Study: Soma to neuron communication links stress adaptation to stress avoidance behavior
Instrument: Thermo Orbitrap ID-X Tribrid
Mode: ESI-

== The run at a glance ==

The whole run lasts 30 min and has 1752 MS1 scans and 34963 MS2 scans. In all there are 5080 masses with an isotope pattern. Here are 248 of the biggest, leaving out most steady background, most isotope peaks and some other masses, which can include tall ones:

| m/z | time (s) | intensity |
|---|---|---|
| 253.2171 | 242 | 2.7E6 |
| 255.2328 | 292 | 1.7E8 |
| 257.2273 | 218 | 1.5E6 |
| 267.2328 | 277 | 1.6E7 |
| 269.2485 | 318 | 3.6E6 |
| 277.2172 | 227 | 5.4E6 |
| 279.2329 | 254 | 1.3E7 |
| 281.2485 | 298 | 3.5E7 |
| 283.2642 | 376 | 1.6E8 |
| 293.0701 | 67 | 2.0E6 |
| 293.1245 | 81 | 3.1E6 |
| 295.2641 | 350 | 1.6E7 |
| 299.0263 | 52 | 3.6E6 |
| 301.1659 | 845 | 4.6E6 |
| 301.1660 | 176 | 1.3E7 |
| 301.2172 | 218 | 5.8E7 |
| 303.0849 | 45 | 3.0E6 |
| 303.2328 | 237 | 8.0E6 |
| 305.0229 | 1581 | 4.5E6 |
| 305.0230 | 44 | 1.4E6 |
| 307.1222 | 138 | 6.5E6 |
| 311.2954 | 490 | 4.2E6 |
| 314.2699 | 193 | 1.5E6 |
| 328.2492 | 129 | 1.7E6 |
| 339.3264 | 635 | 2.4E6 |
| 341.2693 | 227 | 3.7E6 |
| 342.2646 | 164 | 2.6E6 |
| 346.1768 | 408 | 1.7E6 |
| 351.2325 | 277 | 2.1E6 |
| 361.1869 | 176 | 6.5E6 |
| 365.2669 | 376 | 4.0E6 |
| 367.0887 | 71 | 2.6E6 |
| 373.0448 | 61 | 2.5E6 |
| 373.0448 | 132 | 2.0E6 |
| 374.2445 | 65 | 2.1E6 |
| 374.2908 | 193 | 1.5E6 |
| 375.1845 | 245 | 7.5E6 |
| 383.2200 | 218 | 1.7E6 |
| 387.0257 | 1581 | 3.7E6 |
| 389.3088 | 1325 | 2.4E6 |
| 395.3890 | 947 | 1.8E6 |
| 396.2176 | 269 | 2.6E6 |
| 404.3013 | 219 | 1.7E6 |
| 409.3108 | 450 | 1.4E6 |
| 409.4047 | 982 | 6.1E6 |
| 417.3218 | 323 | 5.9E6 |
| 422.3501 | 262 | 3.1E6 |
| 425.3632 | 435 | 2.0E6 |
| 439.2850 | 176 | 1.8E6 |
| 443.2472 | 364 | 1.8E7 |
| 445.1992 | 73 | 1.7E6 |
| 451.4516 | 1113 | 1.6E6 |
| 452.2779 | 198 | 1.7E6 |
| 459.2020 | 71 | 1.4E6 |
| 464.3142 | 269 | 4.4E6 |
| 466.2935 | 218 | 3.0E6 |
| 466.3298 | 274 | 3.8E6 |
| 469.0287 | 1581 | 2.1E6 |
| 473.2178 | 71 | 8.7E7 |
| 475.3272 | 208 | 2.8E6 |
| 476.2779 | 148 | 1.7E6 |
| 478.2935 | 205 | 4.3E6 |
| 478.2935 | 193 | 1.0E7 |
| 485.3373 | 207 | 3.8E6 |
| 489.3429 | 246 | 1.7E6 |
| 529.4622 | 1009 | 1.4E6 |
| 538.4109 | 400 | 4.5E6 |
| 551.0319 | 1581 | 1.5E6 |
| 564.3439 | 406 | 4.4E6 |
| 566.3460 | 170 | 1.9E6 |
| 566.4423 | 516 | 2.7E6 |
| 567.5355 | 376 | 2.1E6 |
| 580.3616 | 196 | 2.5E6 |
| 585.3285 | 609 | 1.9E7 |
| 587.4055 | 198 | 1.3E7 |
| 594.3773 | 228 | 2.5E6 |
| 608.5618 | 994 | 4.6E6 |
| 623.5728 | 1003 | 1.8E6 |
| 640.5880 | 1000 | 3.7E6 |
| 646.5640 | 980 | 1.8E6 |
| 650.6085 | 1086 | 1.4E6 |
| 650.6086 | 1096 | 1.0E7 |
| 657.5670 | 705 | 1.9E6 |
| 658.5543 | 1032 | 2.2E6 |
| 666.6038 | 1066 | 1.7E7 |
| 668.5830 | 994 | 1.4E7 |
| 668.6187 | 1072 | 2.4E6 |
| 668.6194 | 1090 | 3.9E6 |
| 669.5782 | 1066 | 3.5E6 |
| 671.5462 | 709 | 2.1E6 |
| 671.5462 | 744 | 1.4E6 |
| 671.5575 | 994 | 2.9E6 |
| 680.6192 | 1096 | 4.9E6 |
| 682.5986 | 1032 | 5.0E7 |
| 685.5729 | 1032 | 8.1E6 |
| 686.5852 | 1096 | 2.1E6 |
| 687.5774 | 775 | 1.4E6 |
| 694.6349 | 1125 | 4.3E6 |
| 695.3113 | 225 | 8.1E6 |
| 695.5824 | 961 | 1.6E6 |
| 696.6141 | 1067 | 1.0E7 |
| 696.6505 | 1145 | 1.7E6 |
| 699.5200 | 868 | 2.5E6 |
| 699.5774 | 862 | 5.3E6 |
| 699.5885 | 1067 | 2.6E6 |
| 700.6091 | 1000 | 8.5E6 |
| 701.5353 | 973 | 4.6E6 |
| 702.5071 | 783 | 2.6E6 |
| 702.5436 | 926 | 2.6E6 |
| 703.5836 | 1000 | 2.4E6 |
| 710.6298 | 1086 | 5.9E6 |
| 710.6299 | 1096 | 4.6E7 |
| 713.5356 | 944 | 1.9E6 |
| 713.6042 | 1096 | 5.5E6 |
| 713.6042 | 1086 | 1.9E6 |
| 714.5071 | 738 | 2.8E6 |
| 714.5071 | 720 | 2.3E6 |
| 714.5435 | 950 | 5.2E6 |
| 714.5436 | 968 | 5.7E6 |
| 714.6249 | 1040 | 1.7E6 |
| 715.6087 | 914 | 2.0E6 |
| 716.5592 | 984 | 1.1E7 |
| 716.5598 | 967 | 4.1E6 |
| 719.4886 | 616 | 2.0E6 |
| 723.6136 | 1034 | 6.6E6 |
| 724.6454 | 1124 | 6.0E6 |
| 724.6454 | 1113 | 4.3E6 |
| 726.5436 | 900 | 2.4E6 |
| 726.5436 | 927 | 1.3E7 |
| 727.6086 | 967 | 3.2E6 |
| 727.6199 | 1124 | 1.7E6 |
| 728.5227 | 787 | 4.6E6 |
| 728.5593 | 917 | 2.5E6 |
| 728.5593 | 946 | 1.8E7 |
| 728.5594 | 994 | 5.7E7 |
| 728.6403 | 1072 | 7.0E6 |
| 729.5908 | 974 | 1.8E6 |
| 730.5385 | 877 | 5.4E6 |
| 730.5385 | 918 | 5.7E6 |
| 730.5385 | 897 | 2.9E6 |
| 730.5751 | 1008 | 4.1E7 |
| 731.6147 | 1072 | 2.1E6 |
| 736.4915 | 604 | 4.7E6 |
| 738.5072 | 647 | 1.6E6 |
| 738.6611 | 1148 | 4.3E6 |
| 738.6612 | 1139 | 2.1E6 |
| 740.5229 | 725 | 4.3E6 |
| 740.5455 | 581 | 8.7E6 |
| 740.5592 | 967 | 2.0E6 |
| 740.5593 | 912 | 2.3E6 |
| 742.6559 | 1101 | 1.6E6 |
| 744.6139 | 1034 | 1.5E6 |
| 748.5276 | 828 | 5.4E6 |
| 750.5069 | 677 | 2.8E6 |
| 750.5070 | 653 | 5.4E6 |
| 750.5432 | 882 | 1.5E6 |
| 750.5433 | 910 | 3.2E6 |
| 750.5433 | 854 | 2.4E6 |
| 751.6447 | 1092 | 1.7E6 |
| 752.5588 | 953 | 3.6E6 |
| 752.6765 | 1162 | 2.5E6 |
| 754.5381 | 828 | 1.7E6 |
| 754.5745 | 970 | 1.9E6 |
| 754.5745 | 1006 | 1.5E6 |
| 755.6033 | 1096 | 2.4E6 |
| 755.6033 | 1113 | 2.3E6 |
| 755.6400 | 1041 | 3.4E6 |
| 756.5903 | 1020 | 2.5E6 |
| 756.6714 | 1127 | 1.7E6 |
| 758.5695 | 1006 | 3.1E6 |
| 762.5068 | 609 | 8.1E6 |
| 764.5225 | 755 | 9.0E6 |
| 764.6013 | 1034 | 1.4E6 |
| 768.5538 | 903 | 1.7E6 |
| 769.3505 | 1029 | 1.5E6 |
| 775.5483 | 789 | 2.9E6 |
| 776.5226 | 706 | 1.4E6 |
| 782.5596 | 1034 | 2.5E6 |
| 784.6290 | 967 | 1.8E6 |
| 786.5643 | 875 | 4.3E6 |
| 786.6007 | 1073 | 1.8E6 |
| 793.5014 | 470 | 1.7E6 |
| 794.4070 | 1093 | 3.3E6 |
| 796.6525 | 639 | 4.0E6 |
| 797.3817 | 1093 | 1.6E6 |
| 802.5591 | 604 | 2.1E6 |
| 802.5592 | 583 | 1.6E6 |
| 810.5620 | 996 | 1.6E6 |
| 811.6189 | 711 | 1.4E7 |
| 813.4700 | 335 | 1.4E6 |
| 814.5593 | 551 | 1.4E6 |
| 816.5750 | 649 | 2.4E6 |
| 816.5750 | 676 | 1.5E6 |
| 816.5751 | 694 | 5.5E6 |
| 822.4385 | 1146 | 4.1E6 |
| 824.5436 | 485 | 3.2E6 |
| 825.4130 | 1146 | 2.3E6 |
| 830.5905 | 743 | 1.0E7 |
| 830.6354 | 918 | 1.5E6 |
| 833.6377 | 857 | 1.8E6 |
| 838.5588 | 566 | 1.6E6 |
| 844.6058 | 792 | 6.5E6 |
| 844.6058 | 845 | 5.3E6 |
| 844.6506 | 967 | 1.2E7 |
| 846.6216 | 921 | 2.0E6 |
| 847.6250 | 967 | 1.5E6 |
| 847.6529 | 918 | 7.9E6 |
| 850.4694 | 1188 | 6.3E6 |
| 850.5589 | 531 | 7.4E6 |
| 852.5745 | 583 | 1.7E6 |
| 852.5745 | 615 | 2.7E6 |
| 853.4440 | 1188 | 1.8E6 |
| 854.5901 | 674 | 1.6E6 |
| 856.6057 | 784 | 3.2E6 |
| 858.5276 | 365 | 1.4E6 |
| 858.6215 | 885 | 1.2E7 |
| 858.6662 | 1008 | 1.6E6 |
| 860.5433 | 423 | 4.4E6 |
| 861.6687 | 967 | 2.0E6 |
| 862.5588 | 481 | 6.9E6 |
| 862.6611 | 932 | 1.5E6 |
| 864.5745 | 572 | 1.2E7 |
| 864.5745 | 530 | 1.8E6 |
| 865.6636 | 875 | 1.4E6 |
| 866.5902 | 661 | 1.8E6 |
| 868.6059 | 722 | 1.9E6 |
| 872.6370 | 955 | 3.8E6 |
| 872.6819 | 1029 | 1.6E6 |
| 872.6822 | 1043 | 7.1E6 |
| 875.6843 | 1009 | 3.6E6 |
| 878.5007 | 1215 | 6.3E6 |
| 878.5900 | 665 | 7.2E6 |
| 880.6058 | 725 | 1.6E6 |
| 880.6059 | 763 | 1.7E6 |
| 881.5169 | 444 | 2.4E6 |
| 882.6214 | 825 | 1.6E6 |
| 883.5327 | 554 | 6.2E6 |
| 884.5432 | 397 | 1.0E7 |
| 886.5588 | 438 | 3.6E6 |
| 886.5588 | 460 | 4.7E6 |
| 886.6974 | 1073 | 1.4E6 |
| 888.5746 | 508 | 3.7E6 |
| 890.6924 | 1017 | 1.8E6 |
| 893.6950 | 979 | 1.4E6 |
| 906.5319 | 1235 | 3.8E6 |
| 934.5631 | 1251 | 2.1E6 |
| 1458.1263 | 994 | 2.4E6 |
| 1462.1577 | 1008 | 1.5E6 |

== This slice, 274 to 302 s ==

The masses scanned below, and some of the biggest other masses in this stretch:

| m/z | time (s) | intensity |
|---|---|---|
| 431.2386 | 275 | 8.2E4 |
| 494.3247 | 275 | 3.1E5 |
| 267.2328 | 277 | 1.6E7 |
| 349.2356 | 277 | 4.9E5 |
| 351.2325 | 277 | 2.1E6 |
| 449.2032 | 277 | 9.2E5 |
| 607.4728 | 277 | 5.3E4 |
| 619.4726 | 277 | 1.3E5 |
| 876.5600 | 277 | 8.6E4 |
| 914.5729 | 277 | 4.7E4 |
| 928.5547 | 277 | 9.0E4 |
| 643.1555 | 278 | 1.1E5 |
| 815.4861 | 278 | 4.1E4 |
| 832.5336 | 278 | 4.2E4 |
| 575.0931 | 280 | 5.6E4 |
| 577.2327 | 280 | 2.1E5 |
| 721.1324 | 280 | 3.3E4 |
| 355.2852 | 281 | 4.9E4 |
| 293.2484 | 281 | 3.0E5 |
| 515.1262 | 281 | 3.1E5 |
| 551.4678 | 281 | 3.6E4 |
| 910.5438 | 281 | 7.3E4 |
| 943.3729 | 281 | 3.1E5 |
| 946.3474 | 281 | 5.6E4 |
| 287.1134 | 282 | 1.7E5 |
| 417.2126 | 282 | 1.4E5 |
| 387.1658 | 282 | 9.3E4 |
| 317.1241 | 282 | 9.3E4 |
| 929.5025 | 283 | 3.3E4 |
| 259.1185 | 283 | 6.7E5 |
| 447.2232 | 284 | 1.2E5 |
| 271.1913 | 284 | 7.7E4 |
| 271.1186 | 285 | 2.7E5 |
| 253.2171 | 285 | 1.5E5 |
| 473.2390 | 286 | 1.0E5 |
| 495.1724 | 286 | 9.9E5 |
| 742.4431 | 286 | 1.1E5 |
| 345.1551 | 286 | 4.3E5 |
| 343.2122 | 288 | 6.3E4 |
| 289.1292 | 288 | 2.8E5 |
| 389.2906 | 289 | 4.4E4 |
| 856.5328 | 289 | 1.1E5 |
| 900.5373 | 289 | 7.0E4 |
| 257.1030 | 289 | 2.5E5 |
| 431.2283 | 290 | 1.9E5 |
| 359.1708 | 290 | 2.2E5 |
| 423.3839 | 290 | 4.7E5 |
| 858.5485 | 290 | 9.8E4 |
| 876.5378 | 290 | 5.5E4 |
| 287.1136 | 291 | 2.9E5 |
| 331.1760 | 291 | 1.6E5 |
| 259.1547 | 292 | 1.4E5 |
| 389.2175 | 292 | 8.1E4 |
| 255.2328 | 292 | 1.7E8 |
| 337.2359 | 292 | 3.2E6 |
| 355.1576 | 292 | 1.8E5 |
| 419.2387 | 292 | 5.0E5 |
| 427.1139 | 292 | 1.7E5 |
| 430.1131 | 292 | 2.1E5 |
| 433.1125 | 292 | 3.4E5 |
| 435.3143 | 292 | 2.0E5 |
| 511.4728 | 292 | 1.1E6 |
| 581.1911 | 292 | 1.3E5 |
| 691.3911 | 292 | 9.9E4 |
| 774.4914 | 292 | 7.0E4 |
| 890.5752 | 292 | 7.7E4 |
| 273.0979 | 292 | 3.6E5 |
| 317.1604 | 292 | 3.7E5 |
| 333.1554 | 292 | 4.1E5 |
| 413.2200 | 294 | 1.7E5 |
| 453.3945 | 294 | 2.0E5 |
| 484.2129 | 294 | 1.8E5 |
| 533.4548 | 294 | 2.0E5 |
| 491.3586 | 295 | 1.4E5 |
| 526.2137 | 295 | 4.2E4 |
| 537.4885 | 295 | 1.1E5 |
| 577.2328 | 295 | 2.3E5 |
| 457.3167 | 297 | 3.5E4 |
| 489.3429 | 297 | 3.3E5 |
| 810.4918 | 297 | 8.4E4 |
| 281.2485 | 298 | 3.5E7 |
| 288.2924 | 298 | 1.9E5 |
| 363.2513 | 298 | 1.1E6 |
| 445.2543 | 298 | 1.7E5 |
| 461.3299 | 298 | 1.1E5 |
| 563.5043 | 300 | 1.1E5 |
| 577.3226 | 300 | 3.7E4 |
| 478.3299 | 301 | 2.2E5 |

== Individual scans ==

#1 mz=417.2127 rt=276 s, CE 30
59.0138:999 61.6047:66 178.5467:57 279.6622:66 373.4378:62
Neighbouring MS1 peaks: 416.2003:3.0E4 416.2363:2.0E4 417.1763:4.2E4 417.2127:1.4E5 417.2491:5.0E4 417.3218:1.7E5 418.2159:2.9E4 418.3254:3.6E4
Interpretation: Ion formula C20H33O9-; adduct and structure open. A better scan would help confirm this. The spectrum may be mixed.

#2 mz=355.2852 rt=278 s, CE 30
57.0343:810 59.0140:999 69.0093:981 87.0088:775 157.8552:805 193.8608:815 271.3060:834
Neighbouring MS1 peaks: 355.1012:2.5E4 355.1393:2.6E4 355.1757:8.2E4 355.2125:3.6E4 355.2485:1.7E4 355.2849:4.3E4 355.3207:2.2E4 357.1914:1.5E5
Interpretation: Assigned product ions: 87.0088 C3H3O3-, 59.0140 C2H3O2-, 57.0343 C3H5O-. Best ion formula, uncertain: C21H39O4-. Some main peaks are unassigned, so the spectrum may be mixed. The spectrum may be mixed.

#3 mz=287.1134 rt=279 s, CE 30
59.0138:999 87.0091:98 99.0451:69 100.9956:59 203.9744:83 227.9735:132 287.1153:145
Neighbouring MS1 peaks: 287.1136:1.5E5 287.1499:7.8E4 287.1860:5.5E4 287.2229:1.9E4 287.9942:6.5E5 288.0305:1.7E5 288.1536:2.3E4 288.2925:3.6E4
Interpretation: Peaks explained: 87.0091 C3H3O3-, 59.0138 C2H3O2-. Best ion formula, uncertain: C13H19O7-. The spectrum may be mixed.

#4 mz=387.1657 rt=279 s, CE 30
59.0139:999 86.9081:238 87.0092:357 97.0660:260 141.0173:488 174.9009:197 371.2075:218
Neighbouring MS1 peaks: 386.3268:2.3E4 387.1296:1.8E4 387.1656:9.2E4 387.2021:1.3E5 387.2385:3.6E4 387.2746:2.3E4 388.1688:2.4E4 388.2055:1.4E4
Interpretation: Peaks explained: 97.0660 C6H9O-, 87.0092 C3H3O3-, 59.0139 C2H3O2-. Best ion formula, uncertain: C18H27O9-. The spectrum may be mixed.

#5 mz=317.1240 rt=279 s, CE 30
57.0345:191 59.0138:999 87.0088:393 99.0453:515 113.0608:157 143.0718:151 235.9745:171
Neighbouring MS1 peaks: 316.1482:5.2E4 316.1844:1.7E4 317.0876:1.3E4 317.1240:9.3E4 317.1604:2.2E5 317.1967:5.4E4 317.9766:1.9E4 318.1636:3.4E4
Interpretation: Peaks explained: 99.0453 C5H7O2-, 87.0088 C3H3O3-, 59.0138 C2H3O2-, 57.0345 C3H5O-. Best ion formula, uncertain: C14H21O8-. The spectrum may be mixed.

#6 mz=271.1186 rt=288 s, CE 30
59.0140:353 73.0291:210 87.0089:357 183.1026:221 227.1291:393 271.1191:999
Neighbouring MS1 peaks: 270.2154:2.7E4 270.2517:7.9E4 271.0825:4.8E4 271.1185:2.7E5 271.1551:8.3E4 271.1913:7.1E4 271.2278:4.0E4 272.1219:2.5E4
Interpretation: Fragments: 227.1291 C12H19O4-, 87.0089 C3H3O3-, 59.0140 C2H3O2-. Ion formula C13H19O6-; adduct and structure open.

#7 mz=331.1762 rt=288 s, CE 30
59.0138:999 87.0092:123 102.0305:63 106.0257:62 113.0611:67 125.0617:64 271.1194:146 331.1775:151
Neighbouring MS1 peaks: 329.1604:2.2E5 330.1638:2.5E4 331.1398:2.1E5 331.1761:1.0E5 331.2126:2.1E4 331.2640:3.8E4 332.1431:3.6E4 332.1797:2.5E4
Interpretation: Fragments: 271.1194 C13H19O6-, 113.0611 C6H9O2-, 87.0092 C3H3O3-, 59.0138 C2H3O2-. Ion formula C16H27O7-; adduct and structure open.

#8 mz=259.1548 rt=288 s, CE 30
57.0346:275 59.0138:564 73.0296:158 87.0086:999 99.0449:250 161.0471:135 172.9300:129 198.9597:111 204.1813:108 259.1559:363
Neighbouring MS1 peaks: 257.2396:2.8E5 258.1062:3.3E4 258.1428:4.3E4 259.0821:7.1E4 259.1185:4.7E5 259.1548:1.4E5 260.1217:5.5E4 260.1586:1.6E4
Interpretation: Ion formula C13H23O5-; adduct and structure open.

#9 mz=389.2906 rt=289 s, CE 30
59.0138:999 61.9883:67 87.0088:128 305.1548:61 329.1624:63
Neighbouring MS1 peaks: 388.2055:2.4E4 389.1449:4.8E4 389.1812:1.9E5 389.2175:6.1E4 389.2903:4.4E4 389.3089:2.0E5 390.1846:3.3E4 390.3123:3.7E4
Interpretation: Best ion formula, uncertain: C21H41O6-. A better scan would help confirm this. The spectrum may be mixed.

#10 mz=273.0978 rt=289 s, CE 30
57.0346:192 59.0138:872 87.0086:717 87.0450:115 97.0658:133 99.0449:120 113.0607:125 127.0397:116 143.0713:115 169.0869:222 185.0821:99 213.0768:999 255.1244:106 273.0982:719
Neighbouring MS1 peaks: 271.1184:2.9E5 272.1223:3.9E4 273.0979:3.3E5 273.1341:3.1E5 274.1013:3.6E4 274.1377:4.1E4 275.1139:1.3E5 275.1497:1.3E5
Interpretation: Fragment formulas: 213.0768 C10H13O5-, 169.0869 C9H13O3-, 87.0086 C3H3O3-, 59.0138 C2H3O2-. Ion formula C12H17O7-; adduct and structure open.

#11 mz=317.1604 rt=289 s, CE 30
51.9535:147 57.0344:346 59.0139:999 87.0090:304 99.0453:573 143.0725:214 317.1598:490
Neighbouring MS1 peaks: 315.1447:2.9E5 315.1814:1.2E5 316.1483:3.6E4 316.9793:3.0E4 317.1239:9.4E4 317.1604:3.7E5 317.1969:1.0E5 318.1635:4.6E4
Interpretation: Fragments: 99.0453 C5H7O2-, 59.0139 C2H3O2-, 57.0344 C3H5O-. Ion formula C15H25O7-; adduct and structure open.

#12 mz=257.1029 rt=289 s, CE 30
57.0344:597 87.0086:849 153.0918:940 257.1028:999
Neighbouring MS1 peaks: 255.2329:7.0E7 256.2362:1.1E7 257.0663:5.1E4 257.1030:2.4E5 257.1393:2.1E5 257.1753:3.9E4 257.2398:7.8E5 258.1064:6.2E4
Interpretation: Assigned ions: 153.0918 C9H13O2-, 87.0086 C3H3O3-. Ion formula C12H17O6-; adduct and structure open.

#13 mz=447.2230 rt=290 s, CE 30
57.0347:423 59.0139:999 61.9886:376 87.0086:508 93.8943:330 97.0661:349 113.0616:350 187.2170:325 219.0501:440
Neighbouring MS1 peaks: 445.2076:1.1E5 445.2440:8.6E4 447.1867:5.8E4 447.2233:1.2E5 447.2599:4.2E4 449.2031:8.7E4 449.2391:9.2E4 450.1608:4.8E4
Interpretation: Fragments: 219.0501 C8H11O7-, 87.0086 C3H3O3-, 59.0139 C2H3O2-. Ion formula C21H35O10-; adduct and structure open.

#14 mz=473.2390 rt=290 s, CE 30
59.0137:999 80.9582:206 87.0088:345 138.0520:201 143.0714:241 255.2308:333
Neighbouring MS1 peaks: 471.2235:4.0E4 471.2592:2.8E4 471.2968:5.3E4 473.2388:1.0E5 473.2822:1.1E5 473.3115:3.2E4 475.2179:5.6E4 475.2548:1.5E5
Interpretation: Best ion formula, uncertain: C23H37O10-. A better scan would help confirm this. The spectrum may be mixed.

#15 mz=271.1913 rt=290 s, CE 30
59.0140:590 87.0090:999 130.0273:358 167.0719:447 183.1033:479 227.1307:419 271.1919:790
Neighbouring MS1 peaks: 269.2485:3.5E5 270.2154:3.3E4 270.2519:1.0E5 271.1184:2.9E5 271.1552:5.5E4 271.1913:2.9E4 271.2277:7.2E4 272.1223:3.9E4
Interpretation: Fragment formulas: 183.1033 C10H15O3-, 87.0090 C3H3O3-, 59.0140 C2H3O2-. Ion formula C15H27O4-; adduct and structure open.

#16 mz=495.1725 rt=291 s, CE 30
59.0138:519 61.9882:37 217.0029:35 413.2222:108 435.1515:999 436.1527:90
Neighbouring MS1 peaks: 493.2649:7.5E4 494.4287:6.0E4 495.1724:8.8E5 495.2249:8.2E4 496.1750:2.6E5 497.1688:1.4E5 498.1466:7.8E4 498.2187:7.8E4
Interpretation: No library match. Ranked ion formulas (unconfirmed): C21H27N4O10-, score 0.39. Precursor loses C2H4O2 to 435.1515.

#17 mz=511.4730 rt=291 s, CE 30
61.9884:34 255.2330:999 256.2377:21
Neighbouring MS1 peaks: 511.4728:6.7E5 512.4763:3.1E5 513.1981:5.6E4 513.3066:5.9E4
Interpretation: Ion formula C32H63O4-; adduct and structure open.

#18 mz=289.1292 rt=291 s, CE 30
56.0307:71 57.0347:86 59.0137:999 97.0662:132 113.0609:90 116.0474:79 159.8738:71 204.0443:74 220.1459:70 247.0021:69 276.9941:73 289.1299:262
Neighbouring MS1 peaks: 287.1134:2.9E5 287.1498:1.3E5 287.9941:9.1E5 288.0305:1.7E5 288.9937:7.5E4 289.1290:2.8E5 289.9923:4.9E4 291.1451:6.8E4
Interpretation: Assigned product ions: 97.0662 C6H9O-, 59.0137 C2H3O2-. Best ion formula, uncertain: C13H21O7-.

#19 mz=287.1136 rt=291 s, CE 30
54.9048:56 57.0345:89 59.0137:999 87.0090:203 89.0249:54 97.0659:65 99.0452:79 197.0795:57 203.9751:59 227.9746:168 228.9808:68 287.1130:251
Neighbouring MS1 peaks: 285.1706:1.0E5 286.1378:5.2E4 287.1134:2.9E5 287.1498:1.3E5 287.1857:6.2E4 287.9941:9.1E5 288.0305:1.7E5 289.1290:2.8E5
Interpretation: Fragments: 87.0090 C3H3O3-, 59.0137 C2H3O2-. Best ion formula, uncertain: C13H19O7-.

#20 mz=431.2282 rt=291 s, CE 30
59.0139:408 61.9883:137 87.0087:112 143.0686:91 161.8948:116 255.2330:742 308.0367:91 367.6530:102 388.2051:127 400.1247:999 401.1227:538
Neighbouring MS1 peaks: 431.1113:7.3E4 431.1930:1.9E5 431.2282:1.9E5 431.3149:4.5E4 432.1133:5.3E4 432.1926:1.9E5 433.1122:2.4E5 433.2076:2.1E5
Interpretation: Best ion formula, uncertain: C21H35O9-. A better scan would help confirm this. Some main peaks are unassigned, so the spectrum may be mixed. The spectrum may be mixed.

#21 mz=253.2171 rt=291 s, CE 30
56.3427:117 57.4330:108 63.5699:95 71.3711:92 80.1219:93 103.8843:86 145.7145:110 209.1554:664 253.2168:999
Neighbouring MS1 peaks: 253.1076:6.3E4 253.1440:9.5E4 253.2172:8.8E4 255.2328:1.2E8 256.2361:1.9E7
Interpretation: Ion formula C16H29O2-; adduct and structure open. A better scan would help confirm this. The spectrum may be mixed.

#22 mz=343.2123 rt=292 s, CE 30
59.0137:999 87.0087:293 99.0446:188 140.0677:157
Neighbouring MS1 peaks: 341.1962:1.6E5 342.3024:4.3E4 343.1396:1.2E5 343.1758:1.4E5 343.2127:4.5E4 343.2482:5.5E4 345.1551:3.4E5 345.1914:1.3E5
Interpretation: Assigned product ions: 99.0446 C5H7O2-, 87.0087 C3H3O3-, 59.0137 C2H3O2-. Ion formula C18H31O6-; adduct and structure open.

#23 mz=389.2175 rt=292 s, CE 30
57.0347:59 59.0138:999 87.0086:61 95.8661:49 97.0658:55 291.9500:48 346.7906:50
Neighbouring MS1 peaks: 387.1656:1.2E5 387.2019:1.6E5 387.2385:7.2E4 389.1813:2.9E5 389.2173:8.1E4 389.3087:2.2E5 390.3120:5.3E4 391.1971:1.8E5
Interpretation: Assigned product ions: 97.0658 C6H9O-, 87.0086 C3H3O3-, 59.0138 C2H3O2-, 57.0347 C3H5O-. Ion formula C19H33O8-; adduct and structure open.

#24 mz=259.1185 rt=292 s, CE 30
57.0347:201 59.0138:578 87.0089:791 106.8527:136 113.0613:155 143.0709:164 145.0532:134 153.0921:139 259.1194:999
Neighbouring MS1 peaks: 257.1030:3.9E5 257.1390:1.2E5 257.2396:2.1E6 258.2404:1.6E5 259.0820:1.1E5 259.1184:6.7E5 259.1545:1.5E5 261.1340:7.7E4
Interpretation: Assigned product ions: 87.0089 C3H3O3-, 59.0138 C2H3O2-. Ion formula C12H19O6-; adduct and structure open.

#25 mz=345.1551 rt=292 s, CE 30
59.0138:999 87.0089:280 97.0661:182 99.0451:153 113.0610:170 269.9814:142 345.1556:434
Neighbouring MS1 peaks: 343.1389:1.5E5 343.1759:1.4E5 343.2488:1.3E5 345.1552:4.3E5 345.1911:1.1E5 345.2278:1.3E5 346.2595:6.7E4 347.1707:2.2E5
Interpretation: Fragments: 97.0661 C6H9O-, 87.0089 C3H3O3-, 59.0138 C2H3O2-. Ion formula C16H25O8-; adduct and structure open.

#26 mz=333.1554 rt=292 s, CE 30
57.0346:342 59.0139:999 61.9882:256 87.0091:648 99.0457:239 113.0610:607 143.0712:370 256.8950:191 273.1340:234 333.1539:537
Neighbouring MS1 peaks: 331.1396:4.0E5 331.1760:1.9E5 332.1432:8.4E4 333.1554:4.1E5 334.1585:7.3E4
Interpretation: Assigned ions: 143.0712 C7H11O3-, 113.0610 C6H9O2-, 87.0091 C3H3O3-, 59.0139 C2H3O2-. Ion formula C15H25O8-; adduct and structure open.

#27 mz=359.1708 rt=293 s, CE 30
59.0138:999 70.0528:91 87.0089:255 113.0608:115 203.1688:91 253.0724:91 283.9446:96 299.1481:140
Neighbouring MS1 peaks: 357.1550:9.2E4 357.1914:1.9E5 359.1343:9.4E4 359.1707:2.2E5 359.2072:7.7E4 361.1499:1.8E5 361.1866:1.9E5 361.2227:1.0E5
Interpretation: Peaks explained: 87.0089 C3H3O3-, 59.0138 C2H3O2-. Ion formula C17H27O8-; adduct and structure open.

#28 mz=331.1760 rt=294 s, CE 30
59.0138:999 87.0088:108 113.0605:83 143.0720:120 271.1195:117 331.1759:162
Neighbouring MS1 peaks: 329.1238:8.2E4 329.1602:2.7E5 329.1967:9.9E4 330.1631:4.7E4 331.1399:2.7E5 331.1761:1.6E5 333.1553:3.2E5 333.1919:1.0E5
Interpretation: Assigned ions: 143.0720 C7H11O3-, 59.0138 C2H3O2-. Ion formula C16H27O7-; adduct and structure open.

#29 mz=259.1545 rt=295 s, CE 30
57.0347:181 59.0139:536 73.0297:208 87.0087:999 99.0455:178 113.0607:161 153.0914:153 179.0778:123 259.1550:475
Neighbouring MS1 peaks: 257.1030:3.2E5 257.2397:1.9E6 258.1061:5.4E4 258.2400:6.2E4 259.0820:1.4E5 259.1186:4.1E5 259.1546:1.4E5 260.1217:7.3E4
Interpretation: Assigned product ions: 87.0087 C3H3O3-, 73.0297 C3H5O2-, 59.0139 C2H3O2-, 57.0347 C3H5O-. Ion formula C13H23O5-; adduct and structure open.

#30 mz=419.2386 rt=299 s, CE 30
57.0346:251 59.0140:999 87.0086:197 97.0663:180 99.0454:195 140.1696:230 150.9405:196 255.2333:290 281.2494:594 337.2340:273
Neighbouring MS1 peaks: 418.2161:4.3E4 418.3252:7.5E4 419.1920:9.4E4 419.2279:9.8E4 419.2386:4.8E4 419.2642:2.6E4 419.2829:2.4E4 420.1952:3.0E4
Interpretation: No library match. No confident formula. The spectrum may be mixed.

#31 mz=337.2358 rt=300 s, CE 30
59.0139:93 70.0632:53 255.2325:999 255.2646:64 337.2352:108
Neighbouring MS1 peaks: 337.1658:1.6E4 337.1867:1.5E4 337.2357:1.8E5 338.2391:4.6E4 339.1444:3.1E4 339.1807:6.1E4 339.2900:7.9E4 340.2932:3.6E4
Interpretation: Fragments: 255.2325 C16H31O2-, 59.0139 C2H3O2-. Best ion formula, uncertain: C20H33O4-.

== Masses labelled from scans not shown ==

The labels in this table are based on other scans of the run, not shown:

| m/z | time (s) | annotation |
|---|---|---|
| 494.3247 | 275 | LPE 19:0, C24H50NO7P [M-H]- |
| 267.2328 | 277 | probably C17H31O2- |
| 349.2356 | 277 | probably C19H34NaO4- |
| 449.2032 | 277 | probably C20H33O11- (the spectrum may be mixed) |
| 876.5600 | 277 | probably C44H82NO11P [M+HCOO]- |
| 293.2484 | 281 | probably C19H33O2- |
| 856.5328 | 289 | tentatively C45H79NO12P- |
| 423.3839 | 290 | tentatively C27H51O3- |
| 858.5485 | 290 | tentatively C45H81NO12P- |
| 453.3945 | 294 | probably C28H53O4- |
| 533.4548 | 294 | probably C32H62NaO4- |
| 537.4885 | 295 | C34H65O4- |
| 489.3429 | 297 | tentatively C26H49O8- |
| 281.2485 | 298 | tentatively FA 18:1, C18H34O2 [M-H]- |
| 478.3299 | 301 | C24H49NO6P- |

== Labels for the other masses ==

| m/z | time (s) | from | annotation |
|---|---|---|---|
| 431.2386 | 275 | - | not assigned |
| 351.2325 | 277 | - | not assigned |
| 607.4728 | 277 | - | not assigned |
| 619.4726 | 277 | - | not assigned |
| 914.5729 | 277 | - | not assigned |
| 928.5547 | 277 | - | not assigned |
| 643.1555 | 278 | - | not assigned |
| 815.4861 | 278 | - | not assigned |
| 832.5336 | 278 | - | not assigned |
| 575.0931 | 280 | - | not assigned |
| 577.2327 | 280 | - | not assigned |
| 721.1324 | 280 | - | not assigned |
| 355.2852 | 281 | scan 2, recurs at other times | tentatively C21H39O4- (the spectrum may be mixed) (perhaps background, or a peak's tail) |
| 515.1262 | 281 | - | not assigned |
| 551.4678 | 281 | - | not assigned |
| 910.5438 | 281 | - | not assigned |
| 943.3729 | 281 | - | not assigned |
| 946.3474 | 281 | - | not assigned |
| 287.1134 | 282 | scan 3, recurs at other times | tentatively C13H19O7- (the spectrum may be mixed) (perhaps background, or a peak's tail) |
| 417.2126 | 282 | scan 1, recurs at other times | probably C20H33O9- (the spectrum may be mixed) (perhaps background, or a peak's tail) |
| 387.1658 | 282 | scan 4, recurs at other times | tentatively C18H27O9- (the spectrum may be mixed) (perhaps background, or a peak's tail) |
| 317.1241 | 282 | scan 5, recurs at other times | tentatively C14H21O8- (the spectrum may be mixed) (perhaps background, or a peak's tail) |
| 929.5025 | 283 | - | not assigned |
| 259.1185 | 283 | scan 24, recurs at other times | C12H19O6- (perhaps background, or a peak's tail) |
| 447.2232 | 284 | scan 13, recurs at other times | C21H35O10- (perhaps background, or a peak's tail) |
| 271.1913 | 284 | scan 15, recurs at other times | C15H27O4- (perhaps background, or a peak's tail) |
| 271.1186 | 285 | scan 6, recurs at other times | C13H19O6- (perhaps background, or a peak's tail) |
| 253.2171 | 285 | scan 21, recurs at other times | probably C16H29O2- (the spectrum may be mixed) (perhaps background, or a peak's tail) |
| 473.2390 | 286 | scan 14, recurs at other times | tentatively C23H37O10- (the spectrum may be mixed) (perhaps background, or a peak's tail) |
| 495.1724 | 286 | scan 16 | not assigned |
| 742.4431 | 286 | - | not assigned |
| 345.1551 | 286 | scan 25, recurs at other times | C16H25O8- (perhaps background, or a peak's tail) |
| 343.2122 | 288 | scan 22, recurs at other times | C18H31O6- (perhaps background, or a peak's tail) |
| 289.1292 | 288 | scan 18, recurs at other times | tentatively C13H21O7- (perhaps background, or a peak's tail) |
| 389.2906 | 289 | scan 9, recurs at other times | tentatively C21H41O6- (the spectrum may be mixed) (perhaps background, or a peak's tail) |
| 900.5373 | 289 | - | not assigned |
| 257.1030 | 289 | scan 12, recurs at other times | C12H17O6- (perhaps background, or a peak's tail) |
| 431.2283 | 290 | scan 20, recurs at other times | tentatively C21H35O9- (the spectrum may be mixed) (perhaps background, or a peak's tail) |
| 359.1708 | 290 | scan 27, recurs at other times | C17H27O8- (perhaps background, or a peak's tail) |
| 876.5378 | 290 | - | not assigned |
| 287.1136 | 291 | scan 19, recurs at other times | tentatively C13H19O7- (perhaps background, or a peak's tail) |
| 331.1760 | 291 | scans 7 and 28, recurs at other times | C16H27O7- (perhaps background, or a peak's tail) |
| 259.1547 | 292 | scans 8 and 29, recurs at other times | C13H23O5- (perhaps background, or a peak's tail) |
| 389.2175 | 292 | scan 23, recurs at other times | C19H33O8- (perhaps background, or a peak's tail) |
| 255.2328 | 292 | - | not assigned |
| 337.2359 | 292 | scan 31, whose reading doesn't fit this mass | not assigned |
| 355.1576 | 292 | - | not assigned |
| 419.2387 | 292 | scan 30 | not assigned |
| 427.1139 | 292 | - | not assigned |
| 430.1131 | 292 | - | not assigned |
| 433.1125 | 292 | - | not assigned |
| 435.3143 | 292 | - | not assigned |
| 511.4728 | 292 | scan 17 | C32H63O4- |
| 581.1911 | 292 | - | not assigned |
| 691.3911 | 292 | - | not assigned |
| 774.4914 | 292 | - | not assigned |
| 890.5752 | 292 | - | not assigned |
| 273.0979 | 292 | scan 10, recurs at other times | C12H17O7- (perhaps background, or a peak's tail) |
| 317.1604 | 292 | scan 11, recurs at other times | C15H25O7- (perhaps background, or a peak's tail) |
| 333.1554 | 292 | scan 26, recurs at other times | C15H25O8- (perhaps background, or a peak's tail) |
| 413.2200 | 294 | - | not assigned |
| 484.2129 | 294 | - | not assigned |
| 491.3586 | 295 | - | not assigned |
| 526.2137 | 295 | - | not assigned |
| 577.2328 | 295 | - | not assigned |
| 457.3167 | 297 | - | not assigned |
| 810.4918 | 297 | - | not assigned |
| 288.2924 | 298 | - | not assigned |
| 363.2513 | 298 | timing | probably [M-H+CH3COONa]- of the molecule that gives 281.2485 (tentatively FA 18:1) |
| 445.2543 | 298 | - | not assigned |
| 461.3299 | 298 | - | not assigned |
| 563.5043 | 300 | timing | probably [2M-H]- of the molecule that gives 281.2485 (tentatively FA 18:1) |
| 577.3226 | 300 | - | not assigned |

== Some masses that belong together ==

- At 298 s, 3 masses probably come from one molecule, tentatively FA 18:1 (C18H34O2): 281.2485 [M-H]-, 363.2513 [M-H+CH3COONa]- and 563.5043 [2M-H]-.